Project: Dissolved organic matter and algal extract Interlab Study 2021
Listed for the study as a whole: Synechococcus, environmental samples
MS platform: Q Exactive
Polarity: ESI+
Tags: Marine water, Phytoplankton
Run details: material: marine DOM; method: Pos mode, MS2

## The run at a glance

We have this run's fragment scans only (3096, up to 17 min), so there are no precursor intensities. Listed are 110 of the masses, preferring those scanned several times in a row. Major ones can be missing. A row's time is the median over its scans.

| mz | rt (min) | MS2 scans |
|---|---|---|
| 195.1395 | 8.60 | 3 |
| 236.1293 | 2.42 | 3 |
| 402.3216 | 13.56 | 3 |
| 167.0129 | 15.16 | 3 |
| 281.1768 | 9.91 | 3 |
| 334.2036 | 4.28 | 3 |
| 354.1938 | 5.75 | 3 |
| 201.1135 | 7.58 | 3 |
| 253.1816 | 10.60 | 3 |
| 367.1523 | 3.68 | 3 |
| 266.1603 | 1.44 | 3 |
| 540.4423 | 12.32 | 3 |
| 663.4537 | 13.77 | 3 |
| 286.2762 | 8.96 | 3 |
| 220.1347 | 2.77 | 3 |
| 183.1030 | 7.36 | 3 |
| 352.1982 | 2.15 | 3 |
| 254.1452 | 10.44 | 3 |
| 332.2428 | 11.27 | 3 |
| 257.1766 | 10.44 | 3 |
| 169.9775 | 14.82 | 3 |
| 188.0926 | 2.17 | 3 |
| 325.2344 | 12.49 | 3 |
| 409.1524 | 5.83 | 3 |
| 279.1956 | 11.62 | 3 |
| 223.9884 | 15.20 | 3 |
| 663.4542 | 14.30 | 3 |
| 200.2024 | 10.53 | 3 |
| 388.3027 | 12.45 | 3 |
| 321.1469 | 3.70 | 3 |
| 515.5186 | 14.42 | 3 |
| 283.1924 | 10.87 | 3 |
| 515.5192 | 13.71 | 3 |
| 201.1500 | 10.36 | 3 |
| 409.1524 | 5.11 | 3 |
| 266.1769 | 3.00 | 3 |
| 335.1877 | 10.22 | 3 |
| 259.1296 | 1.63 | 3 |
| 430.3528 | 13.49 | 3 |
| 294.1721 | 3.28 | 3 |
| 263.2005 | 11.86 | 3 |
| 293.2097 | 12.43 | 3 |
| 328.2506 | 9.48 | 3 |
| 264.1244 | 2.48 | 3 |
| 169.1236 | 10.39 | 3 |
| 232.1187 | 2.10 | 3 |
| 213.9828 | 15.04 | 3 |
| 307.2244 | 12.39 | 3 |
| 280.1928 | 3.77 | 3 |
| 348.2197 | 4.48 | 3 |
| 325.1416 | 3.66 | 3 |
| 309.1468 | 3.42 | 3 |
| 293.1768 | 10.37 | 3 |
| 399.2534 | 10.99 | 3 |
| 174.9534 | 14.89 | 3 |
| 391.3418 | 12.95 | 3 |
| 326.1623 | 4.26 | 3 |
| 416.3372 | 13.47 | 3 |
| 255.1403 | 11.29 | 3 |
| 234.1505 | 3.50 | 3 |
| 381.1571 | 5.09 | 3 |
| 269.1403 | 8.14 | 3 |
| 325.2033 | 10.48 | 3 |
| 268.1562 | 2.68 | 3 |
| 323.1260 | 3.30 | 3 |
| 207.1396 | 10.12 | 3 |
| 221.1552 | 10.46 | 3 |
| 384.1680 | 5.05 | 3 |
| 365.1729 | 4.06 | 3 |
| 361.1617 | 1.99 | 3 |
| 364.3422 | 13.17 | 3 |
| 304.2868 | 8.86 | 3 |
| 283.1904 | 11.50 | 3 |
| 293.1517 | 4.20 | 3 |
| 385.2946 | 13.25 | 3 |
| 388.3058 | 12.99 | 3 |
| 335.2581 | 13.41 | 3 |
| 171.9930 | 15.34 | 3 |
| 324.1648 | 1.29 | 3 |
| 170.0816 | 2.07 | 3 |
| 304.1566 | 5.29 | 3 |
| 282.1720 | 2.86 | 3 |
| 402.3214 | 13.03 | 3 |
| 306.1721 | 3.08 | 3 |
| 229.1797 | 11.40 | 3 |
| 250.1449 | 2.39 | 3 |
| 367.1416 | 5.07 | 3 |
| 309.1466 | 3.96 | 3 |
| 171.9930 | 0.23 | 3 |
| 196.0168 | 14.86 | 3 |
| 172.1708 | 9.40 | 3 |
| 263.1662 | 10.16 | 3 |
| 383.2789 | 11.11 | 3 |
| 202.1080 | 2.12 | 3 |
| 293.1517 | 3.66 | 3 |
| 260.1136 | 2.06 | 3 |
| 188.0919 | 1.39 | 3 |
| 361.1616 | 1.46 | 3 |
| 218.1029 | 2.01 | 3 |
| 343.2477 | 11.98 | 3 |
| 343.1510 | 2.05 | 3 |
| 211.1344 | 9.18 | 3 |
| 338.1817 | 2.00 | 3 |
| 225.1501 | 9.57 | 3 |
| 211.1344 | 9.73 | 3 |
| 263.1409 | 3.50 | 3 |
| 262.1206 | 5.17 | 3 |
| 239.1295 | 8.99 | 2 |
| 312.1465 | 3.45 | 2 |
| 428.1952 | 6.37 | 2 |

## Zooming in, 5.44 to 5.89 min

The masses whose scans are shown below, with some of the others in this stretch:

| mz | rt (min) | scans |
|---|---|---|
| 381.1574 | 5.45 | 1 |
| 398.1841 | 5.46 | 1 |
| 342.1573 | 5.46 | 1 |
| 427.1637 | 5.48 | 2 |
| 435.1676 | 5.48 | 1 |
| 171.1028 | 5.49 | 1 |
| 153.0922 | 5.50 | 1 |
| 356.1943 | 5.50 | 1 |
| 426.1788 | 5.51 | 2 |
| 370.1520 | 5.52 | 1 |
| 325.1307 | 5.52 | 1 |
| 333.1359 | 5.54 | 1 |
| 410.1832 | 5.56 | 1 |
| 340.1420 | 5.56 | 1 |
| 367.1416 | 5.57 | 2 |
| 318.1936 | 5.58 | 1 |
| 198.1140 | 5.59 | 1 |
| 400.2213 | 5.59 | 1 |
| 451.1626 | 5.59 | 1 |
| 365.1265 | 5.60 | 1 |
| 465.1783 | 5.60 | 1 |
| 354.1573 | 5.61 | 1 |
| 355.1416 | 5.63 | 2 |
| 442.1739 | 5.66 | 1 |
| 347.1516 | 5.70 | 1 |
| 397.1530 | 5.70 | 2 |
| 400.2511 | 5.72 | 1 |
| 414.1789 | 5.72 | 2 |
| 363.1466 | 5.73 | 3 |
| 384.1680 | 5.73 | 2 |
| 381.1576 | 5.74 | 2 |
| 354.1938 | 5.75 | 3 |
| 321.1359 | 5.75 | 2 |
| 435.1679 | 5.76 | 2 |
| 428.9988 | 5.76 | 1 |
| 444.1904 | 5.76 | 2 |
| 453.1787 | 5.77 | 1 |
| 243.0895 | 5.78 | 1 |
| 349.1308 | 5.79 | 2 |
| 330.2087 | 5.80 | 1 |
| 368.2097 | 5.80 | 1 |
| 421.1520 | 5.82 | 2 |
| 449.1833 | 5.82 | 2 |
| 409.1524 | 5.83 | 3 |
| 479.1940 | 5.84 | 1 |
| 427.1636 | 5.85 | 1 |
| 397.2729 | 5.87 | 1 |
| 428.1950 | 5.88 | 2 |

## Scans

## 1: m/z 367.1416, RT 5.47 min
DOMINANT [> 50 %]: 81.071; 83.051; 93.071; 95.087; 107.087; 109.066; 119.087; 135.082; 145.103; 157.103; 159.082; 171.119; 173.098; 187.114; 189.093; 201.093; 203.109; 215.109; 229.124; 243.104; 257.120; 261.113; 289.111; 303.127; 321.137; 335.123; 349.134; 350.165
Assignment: Ion C18H23O8+, likely [M+H]+ of C18H22O8; structure open.
Peaks: 321.137 C17H21O6+ (loss of CH2O2) | 303.127 C17H19O5+ (loss of CH2O2 + H2O) | 289.111 C16H17O5+ (loss of C2H6O3) | 257.120 C16H17O3+ | 243.104 C15H15O3+ | 229.124 C15H17O2+ | 215.109 C14H15O2+ | 203.109 C13H15O2+ | 201.093 C13H13O2+ | 189.093 C12H13O2+ | 187.114 C13H15O+ | 173.098 C12H13O+ | 171.119 C13H15+ | 159.082 C11H11O+ | 157.103 C12H13+ | 119.087 C9H11+ | 109.066 C7H9O+ | 107.087 C8H11+ | 95.087 C7H11+ | 93.071 C7H9+ | 83.051 C5H7O+ | 81.071 C6H9+

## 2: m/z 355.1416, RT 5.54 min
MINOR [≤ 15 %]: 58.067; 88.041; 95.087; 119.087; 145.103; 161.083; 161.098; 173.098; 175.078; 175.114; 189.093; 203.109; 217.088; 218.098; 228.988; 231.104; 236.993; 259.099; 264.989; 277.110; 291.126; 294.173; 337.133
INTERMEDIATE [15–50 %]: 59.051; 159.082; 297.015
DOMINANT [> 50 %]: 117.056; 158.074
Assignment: Tentative composition C17H23O8+. This ion alone may not settle the call.
Peaks: 337.133 C17H21O7+ (loss of H2O) | 291.126 C16H19O5+ (loss of CH2O2 + H2O) | 277.110 C15H17O5+ (loss of C2H6O3) | 259.099 C15H15O4+ | 231.104 C14H15O3+ | 217.088 C13H13O3+ | 203.109 C13H15O2+ | 189.093 C12H13O2+ | 175.114 C12H15O+ | 175.078 C11H11O2+ | 173.098 C12H13O+ | 161.098 C11H13O+ | 161.083 C7H13O4+ | 159.082 C11H11O+ | 158.074 C11H10O+• | 119.087 C9H11+ | 117.056 C5H9O3+ | 95.087 C7H11+ | 59.051 C3H7O+

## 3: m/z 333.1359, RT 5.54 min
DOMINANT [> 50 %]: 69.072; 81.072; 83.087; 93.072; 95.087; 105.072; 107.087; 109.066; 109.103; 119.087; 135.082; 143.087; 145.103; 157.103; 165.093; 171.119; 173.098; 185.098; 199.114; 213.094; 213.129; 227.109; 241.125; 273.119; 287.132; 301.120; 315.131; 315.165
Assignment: Ion C18H21O6+, likely [M+H]+ of C18H20O6; structure open.
Peaks: 287.132 C17H19O4+ (loss of CH2O2) | 241.125 C16H17O2+ (loss of C2H4O4) | 227.109 C15H15O2+ | 213.129 C15H17O+ | 213.094 C14H13O2+ | 199.114 C14H15O+ | 185.098 C13H13O+ | 173.098 C12H13O+ | 171.119 C13H15+ | 165.093 C10H13O2+ | 157.103 C12H13+ | 143.087 C11H11+ | 119.087 C9H11+ | 109.103 C8H13+ | 109.066 C7H9O+ | 107.087 C8H11+ | 105.072 C8H9+ | 95.087 C7H11+ | 93.072 C7H9+ | 83.087 C6H11+ | 81.072 C6H9+ | 69.072 C5H9+

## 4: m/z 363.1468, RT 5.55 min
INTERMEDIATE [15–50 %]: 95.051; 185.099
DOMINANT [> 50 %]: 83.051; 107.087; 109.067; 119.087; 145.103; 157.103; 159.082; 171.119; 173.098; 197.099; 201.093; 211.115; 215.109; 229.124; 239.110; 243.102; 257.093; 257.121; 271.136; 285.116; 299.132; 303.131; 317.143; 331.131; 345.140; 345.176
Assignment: Ion C19H23O7+, likely [M+H]+ of C19H22O7; structure open.
Structure candidates for C19H22O7 [M+H]+, most likely first: 15% Nagilactone C, CC(C)c1oc(=O)cc2c1C(O)C1OC(=O)C3(C)C(O)C4OC4C2(C)C13 | 12% CC1C(=O)OC2CC34C5OC(=O)C3(OC3OC(=O)C(C)C34C(C)C5C)C21 | 10% COC(=O)CC1OC(=O)C=C2C3(C)CCCC4(C)C(=O)OC(C43)C3OC213 | 4% CC(CO)C1OC(=O)C=C2C3(C)CC4OC4C4(C)C(=O)OC(C34)C3OC213 | 59% none of these
Peaks: 317.143 C18H21O5+ (loss of CH2O2) | 299.132 C18H19O4+ (loss of CH2O2 + H2O) | 285.116 C17H17O4+ (loss of C2H6O3) | 271.136 C17H19O3+ (loss of C2H4O4) | 257.121 C16H17O3+ | 239.110 C16H15O2+ | 229.124 C15H17O2+ | 215.109 C14H15O2+ | 211.115 C15H15O+ | 201.093 C13H13O2+ | 197.099 C14H13O+ | 185.099 C13H13O+ | 173.098 C12H13O+ | 171.119 C13H15+ | 159.082 C11H11O+ | 157.103 C12H13+ | 119.087 C9H11+ | 109.067 C7H9O+ | 107.087 C8H11+ | 95.051 C6H7O+ | 83.051 C5H7O+

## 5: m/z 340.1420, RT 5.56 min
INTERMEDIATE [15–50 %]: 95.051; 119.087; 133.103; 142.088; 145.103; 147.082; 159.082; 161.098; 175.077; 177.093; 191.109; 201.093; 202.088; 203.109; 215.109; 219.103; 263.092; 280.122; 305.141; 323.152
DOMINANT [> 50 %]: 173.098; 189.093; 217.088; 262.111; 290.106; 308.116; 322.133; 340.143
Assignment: Composition C16H22NO7+; not identified further.
Peaks: 340.143 precursor | 322.133 C16H20NO6+ (loss of H2O) | 308.116 C15H18NO6+ (loss of CH4O) | 290.106 C15H16NO5+ | 280.122 C14H18NO5+ (loss of C2H4O2) | 262.111 C14H16NO4+ (loss of C2H6O3) | 219.103 C13H15O3+ | 217.088 C13H13O3+ | 215.109 C14H15O2+ | 203.109 C13H15O2+ | 202.088 C12H12NO2+ | 201.093 C13H13O2+ | 191.109 C12H15O2+ | 189.093 C12H13O2+ | 177.093 C11H13O2+ | 175.077 C11H11O2+ | 173.098 C12H13O+ | 161.098 C11H13O+ | 159.082 C11H11O+ | 147.082 C10H11O+ | 142.088 C7H12NO2+ | 119.087 C9H11+ | 95.051 C6H7O+

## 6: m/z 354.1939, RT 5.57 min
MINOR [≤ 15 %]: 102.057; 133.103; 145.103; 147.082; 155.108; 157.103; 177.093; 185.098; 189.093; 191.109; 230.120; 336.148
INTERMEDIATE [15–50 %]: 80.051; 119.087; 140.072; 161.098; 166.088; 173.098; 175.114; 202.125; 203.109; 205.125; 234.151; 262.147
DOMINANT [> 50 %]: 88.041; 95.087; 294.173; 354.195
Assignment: Ion C18H28NO6+, likely [M+H]+ of C18H27NO6; structure open.
Peaks: 354.195 precursor | 294.173 C16H24NO4+ (loss of C2H4O2) | 262.147 C15H20NO3+ (loss of C3H8O3) | 234.151 C14H20NO2+ | 205.125 C13H17O2+ | 203.109 C13H15O2+ | 202.125 C13H16NO+ | 191.109 C12H15O2+ | 189.093 C12H13O2+ | 185.098 C13H13O+ | 177.093 C11H13O2+ | 175.114 C12H15O+ | 173.098 C12H13O+ | 166.088 C9H12NO2+ | 161.098 C11H13O+ | 157.103 C12H13+ | 155.108 C9H15O2+ | 147.082 C10H11O+ | 140.072 C7H10NO2+ | 119.087 C9H11+ | 102.057 C4H8NO2+ | 95.087 C7H11+ | 88.041 C3H6NO2+ | 80.051 C5H6N+

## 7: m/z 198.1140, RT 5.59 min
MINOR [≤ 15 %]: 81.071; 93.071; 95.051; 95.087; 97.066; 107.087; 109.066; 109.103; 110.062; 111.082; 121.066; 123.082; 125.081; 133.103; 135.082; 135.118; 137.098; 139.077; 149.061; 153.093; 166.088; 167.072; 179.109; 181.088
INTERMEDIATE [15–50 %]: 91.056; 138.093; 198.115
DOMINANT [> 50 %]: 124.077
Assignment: Composition C10H16NO3+; not identified further.
Peaks: 198.115 precursor | 166.088 C9H12NO2+ (loss of CH4O) | 139.077 C8H11O2+ (loss of C2H5NO) | 138.093 C8H12NO+ (loss of C2H4O2) | 124.077 C7H10NO+ (loss of C3H6O2) | 121.066 C8H9O+ (loss of C2H7NO2) | 107.087 C8H11+ (loss of C2H5NO3) | 93.071 C7H9+ | 91.056 C7H7+

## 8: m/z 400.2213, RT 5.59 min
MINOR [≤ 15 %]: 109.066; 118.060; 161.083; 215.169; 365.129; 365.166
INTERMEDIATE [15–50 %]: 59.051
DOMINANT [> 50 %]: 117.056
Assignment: Tentatively COC(=O)COCCOCCOCCOCCOCCOCC(=O)OC (C16H30O10, [M+NH4]+).
Structure candidates for C16H30O10 [M+NH4]+, most likely first: 57% COC(=O)COCCOCCOCCOCCOCCOCC(=O)OC | 43% none of these
Peaks: 161.083 C7H13O4+ | 117.056 C5H9O3+ | 59.051 C3H7O+

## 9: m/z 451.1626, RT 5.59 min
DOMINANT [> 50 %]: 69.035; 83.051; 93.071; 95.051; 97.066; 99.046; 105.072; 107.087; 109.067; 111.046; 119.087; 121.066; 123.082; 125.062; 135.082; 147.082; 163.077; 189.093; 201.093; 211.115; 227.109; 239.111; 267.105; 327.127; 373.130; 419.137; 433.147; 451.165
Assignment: Ion C22H27O10+, likely [M+H]+ of C22H26O10; structure open.
Peaks: 451.165 precursor | 419.137 C21H23O9+ (loss of CH4O) | 327.127 C19H19O5+ | 267.105 C17H15O3+ | 227.109 C15H15O2+ | 211.115 C15H15O+ | 201.093 C13H13O2+ | 189.093 C12H13O2+ | 163.077 C10H11O2+ | 147.082 C10H11O+ | 125.062 C7H9O2+ | 121.066 C8H9O+ | 119.087 C9H11+ | 111.046 C6H7O2+ | 109.067 C7H9O+ | 107.087 C8H11+ | 105.072 C8H9+ | 99.046 C5H7O2+ | 97.066 C6H9O+ | 95.051 C6H7O+ | 93.071 C7H9+ | 83.051 C5H7O+ | 69.035 C4H5O+

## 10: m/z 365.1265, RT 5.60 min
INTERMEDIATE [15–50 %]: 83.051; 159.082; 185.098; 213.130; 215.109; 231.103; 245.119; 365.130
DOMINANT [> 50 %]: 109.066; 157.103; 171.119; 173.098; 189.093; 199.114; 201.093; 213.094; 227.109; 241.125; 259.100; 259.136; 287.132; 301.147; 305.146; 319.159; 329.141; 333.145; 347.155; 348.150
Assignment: Probably not a sample metabolite as such: calcium adduct ion, CaC16H25N2O3S+.

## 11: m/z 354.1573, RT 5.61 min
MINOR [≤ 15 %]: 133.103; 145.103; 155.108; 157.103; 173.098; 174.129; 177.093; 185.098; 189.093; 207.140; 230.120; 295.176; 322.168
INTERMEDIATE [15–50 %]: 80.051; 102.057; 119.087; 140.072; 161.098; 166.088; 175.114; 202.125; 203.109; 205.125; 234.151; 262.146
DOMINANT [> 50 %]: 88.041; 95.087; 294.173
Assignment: Composition C17H24NO7+; not identified further.
Peaks: 262.146 C15H20NO3+ (loss of C2H4O4) | 234.151 C14H20NO2+ | 230.120 C14H16NO2+ | 207.140 C13H19O2+ | 205.125 C13H17O2+ | 203.109 C13H15O2+ | 202.125 C13H16NO+ | 189.093 C12H13O2+ | 185.098 C13H13O+ | 177.093 C11H13O2+ | 175.114 C12H15O+ | 174.129 C12H16N+ | 173.098 C12H13O+ | 166.088 C9H12NO2+ | 161.098 C11H13O+ | 157.103 C12H13+ | 155.108 C9H15O2+ | 140.072 C7H10NO2+ | 119.087 C9H11+ | 102.057 C4H8NO2+ | 95.087 C7H11+ | 88.041 C3H6NO2+ | 80.051 C5H6N+

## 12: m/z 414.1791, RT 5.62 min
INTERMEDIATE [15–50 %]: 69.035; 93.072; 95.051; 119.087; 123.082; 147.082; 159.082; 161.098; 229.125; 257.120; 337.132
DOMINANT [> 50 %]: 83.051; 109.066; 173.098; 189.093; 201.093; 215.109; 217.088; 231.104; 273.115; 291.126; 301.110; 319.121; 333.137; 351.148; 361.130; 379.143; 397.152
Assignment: Composition C19H28NO9+; not identified further.
Peaks: 379.143 C19H23O8+ (loss of H2O + NH3) | 351.148 C18H23O7+ (loss of CH5NO2) | 337.132 C17H21O7+ (loss of C2H7NO2) | 333.137 C18H21O6+ | 319.121 C17H19O6+ | 301.110 C17H17O5+ | 291.126 C16H19O5+ | 273.115 C16H17O4+ | 257.120 C16H17O3+ | 231.104 C14H15O3+ | 229.125 C15H17O2+ | 217.088 C13H13O3+ | 215.109 C14H15O2+ | 201.093 C13H13O2+ | 189.093 C12H13O2+ | 173.098 C12H13O+ | 161.098 C11H13O+ | 159.082 C11H11O+ | 147.082 C10H11O+ | 119.087 C9H11+ | 109.066 C7H9O+ | 95.051 C6H7O+ | 93.072 C7H9+ | 83.051 C5H7O+ | 69.035 C4H5O+

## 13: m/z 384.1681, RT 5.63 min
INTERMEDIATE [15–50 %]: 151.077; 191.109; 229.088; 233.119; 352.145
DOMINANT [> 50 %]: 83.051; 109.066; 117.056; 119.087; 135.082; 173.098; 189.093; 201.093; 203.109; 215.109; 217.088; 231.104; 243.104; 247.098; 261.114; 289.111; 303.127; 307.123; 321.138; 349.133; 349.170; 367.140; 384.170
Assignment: Ion C18H26NO8+, likely [M+NH4]+ of C18H22O8; structure open.
Peaks: 384.170 precursor | 349.133 C18H21O7+ (loss of H2O + NH3) | 321.138 C17H21O6+ (loss of CH5NO2) | 303.127 C17H19O5+ | 289.111 C16H17O5+ | 261.114 C15H17O4+ | 247.098 C14H15O4+ | 243.104 C15H15O3+ | 233.119 C14H17O3+ | 231.104 C14H15O3+ | 217.088 C13H13O3+ | 215.109 C14H15O2+ | 203.109 C13H15O2+ | 201.093 C13H13O2+ | 191.109 C12H15O2+ | 189.093 C12H13O2+ | 173.098 C12H13O+ | 151.077 C9H11O2+ | 119.087 C9H11+ | 117.056 C5H9O3+ | 109.066 C7H9O+ | 83.051 C5H7O+

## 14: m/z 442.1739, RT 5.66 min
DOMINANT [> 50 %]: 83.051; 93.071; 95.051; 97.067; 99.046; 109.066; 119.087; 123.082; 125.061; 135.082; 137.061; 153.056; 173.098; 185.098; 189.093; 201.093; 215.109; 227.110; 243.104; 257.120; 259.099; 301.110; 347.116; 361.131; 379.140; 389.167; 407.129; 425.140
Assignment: Tentative composition C20H28NO10+.
Peaks: 361.131 C19H21O7+ | 347.116 C18H19O7+ | 301.110 C17H17O5+ | 259.099 C15H15O4+ | 257.120 C16H17O3+ | 243.104 C15H15O3+ | 227.110 C15H15O2+ | 215.109 C14H15O2+ | 201.093 C13H13O2+ | 189.093 C12H13O2+ | 185.098 C13H13O+ | 173.098 C12H13O+ | 153.056 C8H9O3+ | 137.061 C8H9O2+ | 125.061 C7H9O2+ | 119.087 C9H11+ | 109.066 C7H9O+ | 99.046 C5H7O2+ | 97.067 C6H9O+ | 95.051 C6H7O+ | 93.071 C7H9+ | 83.051 C5H7O+

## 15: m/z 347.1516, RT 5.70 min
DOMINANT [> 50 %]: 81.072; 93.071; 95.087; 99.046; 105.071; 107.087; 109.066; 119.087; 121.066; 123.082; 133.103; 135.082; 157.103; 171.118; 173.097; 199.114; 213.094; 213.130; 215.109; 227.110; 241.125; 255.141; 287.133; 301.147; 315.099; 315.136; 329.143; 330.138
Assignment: Ion C19H23O6+, likely [M+H]+ of C19H22O6; structure open.
Peaks: 329.143 C19H21O5+ (loss of H2O) | 301.147 C18H21O4+ (loss of CH2O2) | 255.141 C17H19O2+ (loss of C2H4O4) | 241.125 C16H17O2+ | 227.110 C15H15O2+ | 215.109 C14H15O2+ | 213.130 C15H17O+ | 213.094 C14H13O2+ | 199.114 C14H15O+ | 173.097 C12H13O+ | 171.118 C13H15+ | 157.103 C12H13+ | 121.066 C8H9O+ | 119.087 C9H11+ | 109.066 C7H9O+ | 107.087 C8H11+ | 105.071 C8H9+ | 99.046 C5H7O2+ | 95.087 C7H11+ | 93.071 C7H9+ | 81.072 C6H9+

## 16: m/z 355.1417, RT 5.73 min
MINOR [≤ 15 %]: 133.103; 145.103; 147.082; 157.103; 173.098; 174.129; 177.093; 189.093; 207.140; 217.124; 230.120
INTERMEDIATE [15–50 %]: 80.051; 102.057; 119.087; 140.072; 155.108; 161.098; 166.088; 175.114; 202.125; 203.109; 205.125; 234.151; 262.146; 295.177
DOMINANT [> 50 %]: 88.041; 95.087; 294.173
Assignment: Composition C17H23O8+; not identified further. A better scan would help confirm this. Much of the strong signal is not assigned to this ion.

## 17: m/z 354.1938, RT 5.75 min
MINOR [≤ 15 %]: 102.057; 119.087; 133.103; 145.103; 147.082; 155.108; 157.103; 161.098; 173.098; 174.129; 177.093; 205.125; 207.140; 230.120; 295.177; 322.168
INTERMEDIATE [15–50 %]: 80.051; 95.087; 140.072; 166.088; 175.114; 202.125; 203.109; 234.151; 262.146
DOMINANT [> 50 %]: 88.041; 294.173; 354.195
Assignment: Ion C18H28NO6+, likely [M+H]+ of C18H27NO6; structure open.
Structure candidates for C18H27NO6 [M+H]+, most likely first: 14% COC(=O)CC1C(C(C)=CC=CC(C)C(=O)OC)CNC1C(=O)OC (in silico) | 86% none of these
Peaks: 354.195 precursor | 322.168 C17H24NO5+ (loss of CH4O) | 294.173 C16H24NO4+ (loss of C2H4O2) | 262.146 C15H20NO3+ (loss of C3H8O3) | 234.151 C14H20NO2+ | 207.140 C13H19O2+ | 205.125 C13H17O2+ | 203.109 C13H15O2+ | 202.125 C13H16NO+ | 177.093 C11H13O2+ | 175.114 C12H15O+ | 174.129 C12H16N+ | 173.098 C12H13O+ | 166.088 C9H12NO2+ | 161.098 C11H13O+ | 157.103 C12H13+ | 155.108 C9H15O2+ | 147.082 C10H11O+ | 140.072 C7H10NO2+ | 119.087 C9H11+ | 102.057 C4H8NO2+ | 95.087 C7H11+ | 88.041 C3H6NO2+ | 80.051 C5H6N+

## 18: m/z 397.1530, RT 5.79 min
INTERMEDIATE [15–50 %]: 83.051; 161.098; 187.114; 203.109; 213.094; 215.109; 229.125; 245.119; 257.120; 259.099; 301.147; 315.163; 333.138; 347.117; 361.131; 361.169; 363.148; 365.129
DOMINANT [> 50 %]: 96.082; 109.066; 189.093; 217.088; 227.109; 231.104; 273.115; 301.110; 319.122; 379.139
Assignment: Ion C19H25O9+, likely [M+H]+ of C19H24O9; structure open.
Peaks: 361.131 C19H21O7+ (loss of 2 H2O) | 347.117 C18H19O7+ | 333.138 C18H21O6+ (loss of CH2O2 + H2O) | 319.122 C17H19O6+ (loss of C2H6O3) | 301.147 C18H21O4+ (loss of CH4O5) | 301.110 C17H17O5+ | 273.115 C16H17O4+ | 259.099 C15H15O4+ | 257.120 C16H17O3+ | 245.119 C15H17O3+ | 231.104 C14H15O3+ | 229.125 C15H17O2+ | 227.109 C15H15O2+ | 217.088 C13H13O3+ | 215.109 C14H15O2+ | 213.094 C14H13O2+ | 203.109 C13H15O2+ | 189.093 C12H13O2+ | 187.114 C13H15O+ | 161.098 C11H13O+ | 109.066 C7H9O+ | 83.051 C5H7O+

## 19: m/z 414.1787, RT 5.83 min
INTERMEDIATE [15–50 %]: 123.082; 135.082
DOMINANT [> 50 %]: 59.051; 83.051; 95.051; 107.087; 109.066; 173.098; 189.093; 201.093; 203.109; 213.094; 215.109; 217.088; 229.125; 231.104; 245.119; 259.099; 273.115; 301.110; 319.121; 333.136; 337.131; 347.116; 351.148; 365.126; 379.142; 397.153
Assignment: Composition C19H28NO9+; not identified further.
Peaks: 397.153 C19H25O9+ (loss of NH3) | 379.142 C19H23O8+ (loss of H2O + NH3) | 365.126 C18H21O8+ | 351.148 C18H23O7+ (loss of CH5NO2) | 347.116 C18H19O7+ | 337.131 C17H21O7+ (loss of C2H7NO2) | 333.136 C18H21O6+ | 319.121 C17H19O6+ | 301.110 C17H17O5+ | 273.115 C16H17O4+ | 245.119 C15H17O3+ | 231.104 C14H15O3+ | 229.125 C15H17O2+ | 217.088 C13H13O3+ | 215.109 C14H15O2+ | 213.094 C14H13O2+ | 203.109 C13H15O2+ | 201.093 C13H13O2+ | 189.093 C12H13O2+ | 173.098 C12H13O+ | 109.066 C7H9O+ | 107.087 C8H11+ | 95.051 C6H7O+ | 83.051 C5H7O+ | 59.051 C3H7O+

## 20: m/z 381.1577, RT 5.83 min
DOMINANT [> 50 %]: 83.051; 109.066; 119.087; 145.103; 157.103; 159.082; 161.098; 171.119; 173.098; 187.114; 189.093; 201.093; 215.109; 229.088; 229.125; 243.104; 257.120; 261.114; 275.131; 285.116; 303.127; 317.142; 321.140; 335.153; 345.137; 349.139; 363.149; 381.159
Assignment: Ion C19H25O8+, likely [M+H]+ of C19H24O8; structure open.
Peaks: 381.159 precursor | 363.149 C19H23O7+ (loss of H2O) | 345.137 C19H21O6+ (loss of 2 H2O) | 335.153 C18H23O6+ (loss of CH2O2) | 317.142 C18H21O5+ (loss of CH2O2 + H2O) | 303.127 C17H19O5+ (loss of C2H6O3) | 285.116 C17H17O4+ | 275.131 C16H19O4+ | 257.120 C16H17O3+ | 243.104 C15H15O3+ | 229.125 C15H17O2+ | 229.088 C14H13O3+ | 215.109 C14H15O2+ | 201.093 C13H13O2+ | 189.093 C12H13O2+ | 187.114 C13H15O+ | 173.098 C12H13O+ | 171.119 C13H15+ | 161.098 C11H13O+ | 159.082 C11H11O+ | 157.103 C12H13+ | 119.087 C9H11+ | 109.066 C7H9O+ | 83.051 C5H7O+

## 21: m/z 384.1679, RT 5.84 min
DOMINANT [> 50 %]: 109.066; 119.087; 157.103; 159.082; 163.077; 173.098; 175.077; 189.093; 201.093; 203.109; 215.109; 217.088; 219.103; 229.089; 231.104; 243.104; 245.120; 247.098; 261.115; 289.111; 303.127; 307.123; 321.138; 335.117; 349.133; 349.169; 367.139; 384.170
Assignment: Composition C18H26NO8+; not identified further.
Peaks: 384.170 precursor | 349.133 C18H21O7+ (loss of H2O + NH3) | 335.117 C17H19O7+ | 321.138 C17H21O6+ (loss of CH5NO2) | 307.123 C16H19O6+ (loss of C2H7NO2) | 303.127 C17H19O5+ | 289.111 C16H17O5+ | 261.115 C15H17O4+ | 245.120 C15H17O3+ | 243.104 C15H15O3+ | 231.104 C14H15O3+ | 219.103 C13H15O3+ | 217.088 C13H13O3+ | 215.109 C14H15O2+ | 203.109 C13H15O2+ | 201.093 C13H13O2+ | 189.093 C12H13O2+ | 175.077 C11H11O2+ | 173.098 C12H13O+ | 163.077 C10H11O2+ | 159.082 C11H11O+ | 157.103 C12H13+ | 119.087 C9H11+ | 109.066 C7H9O+

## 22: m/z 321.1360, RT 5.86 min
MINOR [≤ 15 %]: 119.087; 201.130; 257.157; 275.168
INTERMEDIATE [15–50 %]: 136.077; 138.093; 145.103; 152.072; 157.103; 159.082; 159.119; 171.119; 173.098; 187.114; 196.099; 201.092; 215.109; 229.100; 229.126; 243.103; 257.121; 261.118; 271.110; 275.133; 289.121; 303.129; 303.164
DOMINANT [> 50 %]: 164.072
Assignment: Mass differences fit CH2O2 + H2O to 257.121, C6H10O5 to 159.082. Fragments with one fitting formula: 171.119 C13H15+, 159.119 C12H15+, 157.103 C12H13+, 138.093 C8H12NO+, 136.077 C8H10NO+, 119.087 C9H11+. No formula scored well. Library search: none.

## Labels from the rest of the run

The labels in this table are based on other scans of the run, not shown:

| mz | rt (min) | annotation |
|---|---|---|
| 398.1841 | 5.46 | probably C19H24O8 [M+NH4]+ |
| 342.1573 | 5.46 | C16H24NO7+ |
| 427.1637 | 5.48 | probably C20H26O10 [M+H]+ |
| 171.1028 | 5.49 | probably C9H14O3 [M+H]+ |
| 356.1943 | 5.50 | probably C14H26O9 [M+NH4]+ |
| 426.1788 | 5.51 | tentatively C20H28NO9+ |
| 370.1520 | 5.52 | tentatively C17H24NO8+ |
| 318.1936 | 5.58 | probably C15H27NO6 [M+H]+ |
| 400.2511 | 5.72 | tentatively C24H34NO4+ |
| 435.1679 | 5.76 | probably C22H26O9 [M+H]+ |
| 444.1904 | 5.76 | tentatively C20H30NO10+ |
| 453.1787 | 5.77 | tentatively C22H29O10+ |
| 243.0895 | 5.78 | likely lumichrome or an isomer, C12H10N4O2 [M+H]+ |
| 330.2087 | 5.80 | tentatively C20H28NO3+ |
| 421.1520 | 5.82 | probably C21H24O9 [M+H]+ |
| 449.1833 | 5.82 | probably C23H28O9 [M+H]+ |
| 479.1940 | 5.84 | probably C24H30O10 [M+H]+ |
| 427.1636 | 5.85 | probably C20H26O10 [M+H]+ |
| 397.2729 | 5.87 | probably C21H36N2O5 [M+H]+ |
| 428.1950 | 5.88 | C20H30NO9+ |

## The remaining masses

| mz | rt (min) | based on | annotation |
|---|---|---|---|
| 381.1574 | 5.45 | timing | probably [M+H]+ of the molecule that gives 398.1841 (C19H24O8) |
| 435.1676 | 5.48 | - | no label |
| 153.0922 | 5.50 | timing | probably [M+H-H2O]+ of the molecule that gives 171.1028 (C9H14O3) |
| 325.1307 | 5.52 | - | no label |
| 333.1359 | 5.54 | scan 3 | probably C18H20O6 [M+H]+ |
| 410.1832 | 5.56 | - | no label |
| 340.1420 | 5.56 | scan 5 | C16H22NO7+ |
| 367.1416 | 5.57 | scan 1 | probably C18H22O8 [M+H]+ |
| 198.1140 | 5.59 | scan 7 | C10H16NO3+ |
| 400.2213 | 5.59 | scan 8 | tentatively COC(=O)COCCOCCOCCOCCOCCOCC(=O)OC, C16H30O10 [M+NH4]+, usually a lab contaminant |
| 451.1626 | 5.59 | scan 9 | probably C22H26O10 [M+H]+ |
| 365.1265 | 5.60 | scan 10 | probably a calcium adduct ion |
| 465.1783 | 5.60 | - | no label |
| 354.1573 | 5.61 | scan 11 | C17H24NO7+ |
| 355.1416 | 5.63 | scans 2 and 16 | tentatively C17H23O8+ |
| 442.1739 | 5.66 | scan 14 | tentatively C20H28NO10+ |
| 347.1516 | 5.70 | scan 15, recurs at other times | probably C19H22O6 [M+H]+ (perhaps background, or a peak's tail) |
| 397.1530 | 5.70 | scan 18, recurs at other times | probably C19H24O9 [M+H]+ (perhaps background, or a peak's tail) |
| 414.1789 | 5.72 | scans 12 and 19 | C19H28NO9+ |
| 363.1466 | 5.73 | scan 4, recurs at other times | probably C19H22O7 [M+H]+ (perhaps background, or a peak's tail) |
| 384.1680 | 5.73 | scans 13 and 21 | probably C18H22O8 [M+NH4]+ |
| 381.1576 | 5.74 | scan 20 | probably C19H24O8 [M+H]+ |
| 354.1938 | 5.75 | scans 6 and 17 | probably C18H27NO6 [M+H]+ |
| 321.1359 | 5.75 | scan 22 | no label |
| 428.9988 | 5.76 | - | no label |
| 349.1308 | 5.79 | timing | probably [M+H-H2O]+ of the molecule that gives 384.1680 (C18H22O8) |
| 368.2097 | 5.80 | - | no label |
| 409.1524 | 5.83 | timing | probably [M+H-H2O]+ of the molecule that gives 427.1636 (C20H26O10) |

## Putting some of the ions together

- At 5.46 min, 2 masses probably come from one molecule, C19H24O8: 398.1841 [M+NH4]+ and 381.1574 [M+H]+.
- At 5.49 min, 2 masses probably come from one molecule, C9H14O3: 171.1028 [M+H]+ and 153.0922 [M+H-H2O]+.
- At 5.73 min, 2 masses probably come from one molecule, C18H22O8: 384.1680 [M+NH4]+ and 349.1308 [M+H-H2O]+.
- At 5.85 min, 2 masses probably come from one molecule, C20H26O10: 427.1636 [M+H]+ and 409.1524 [M+H-H2O]+.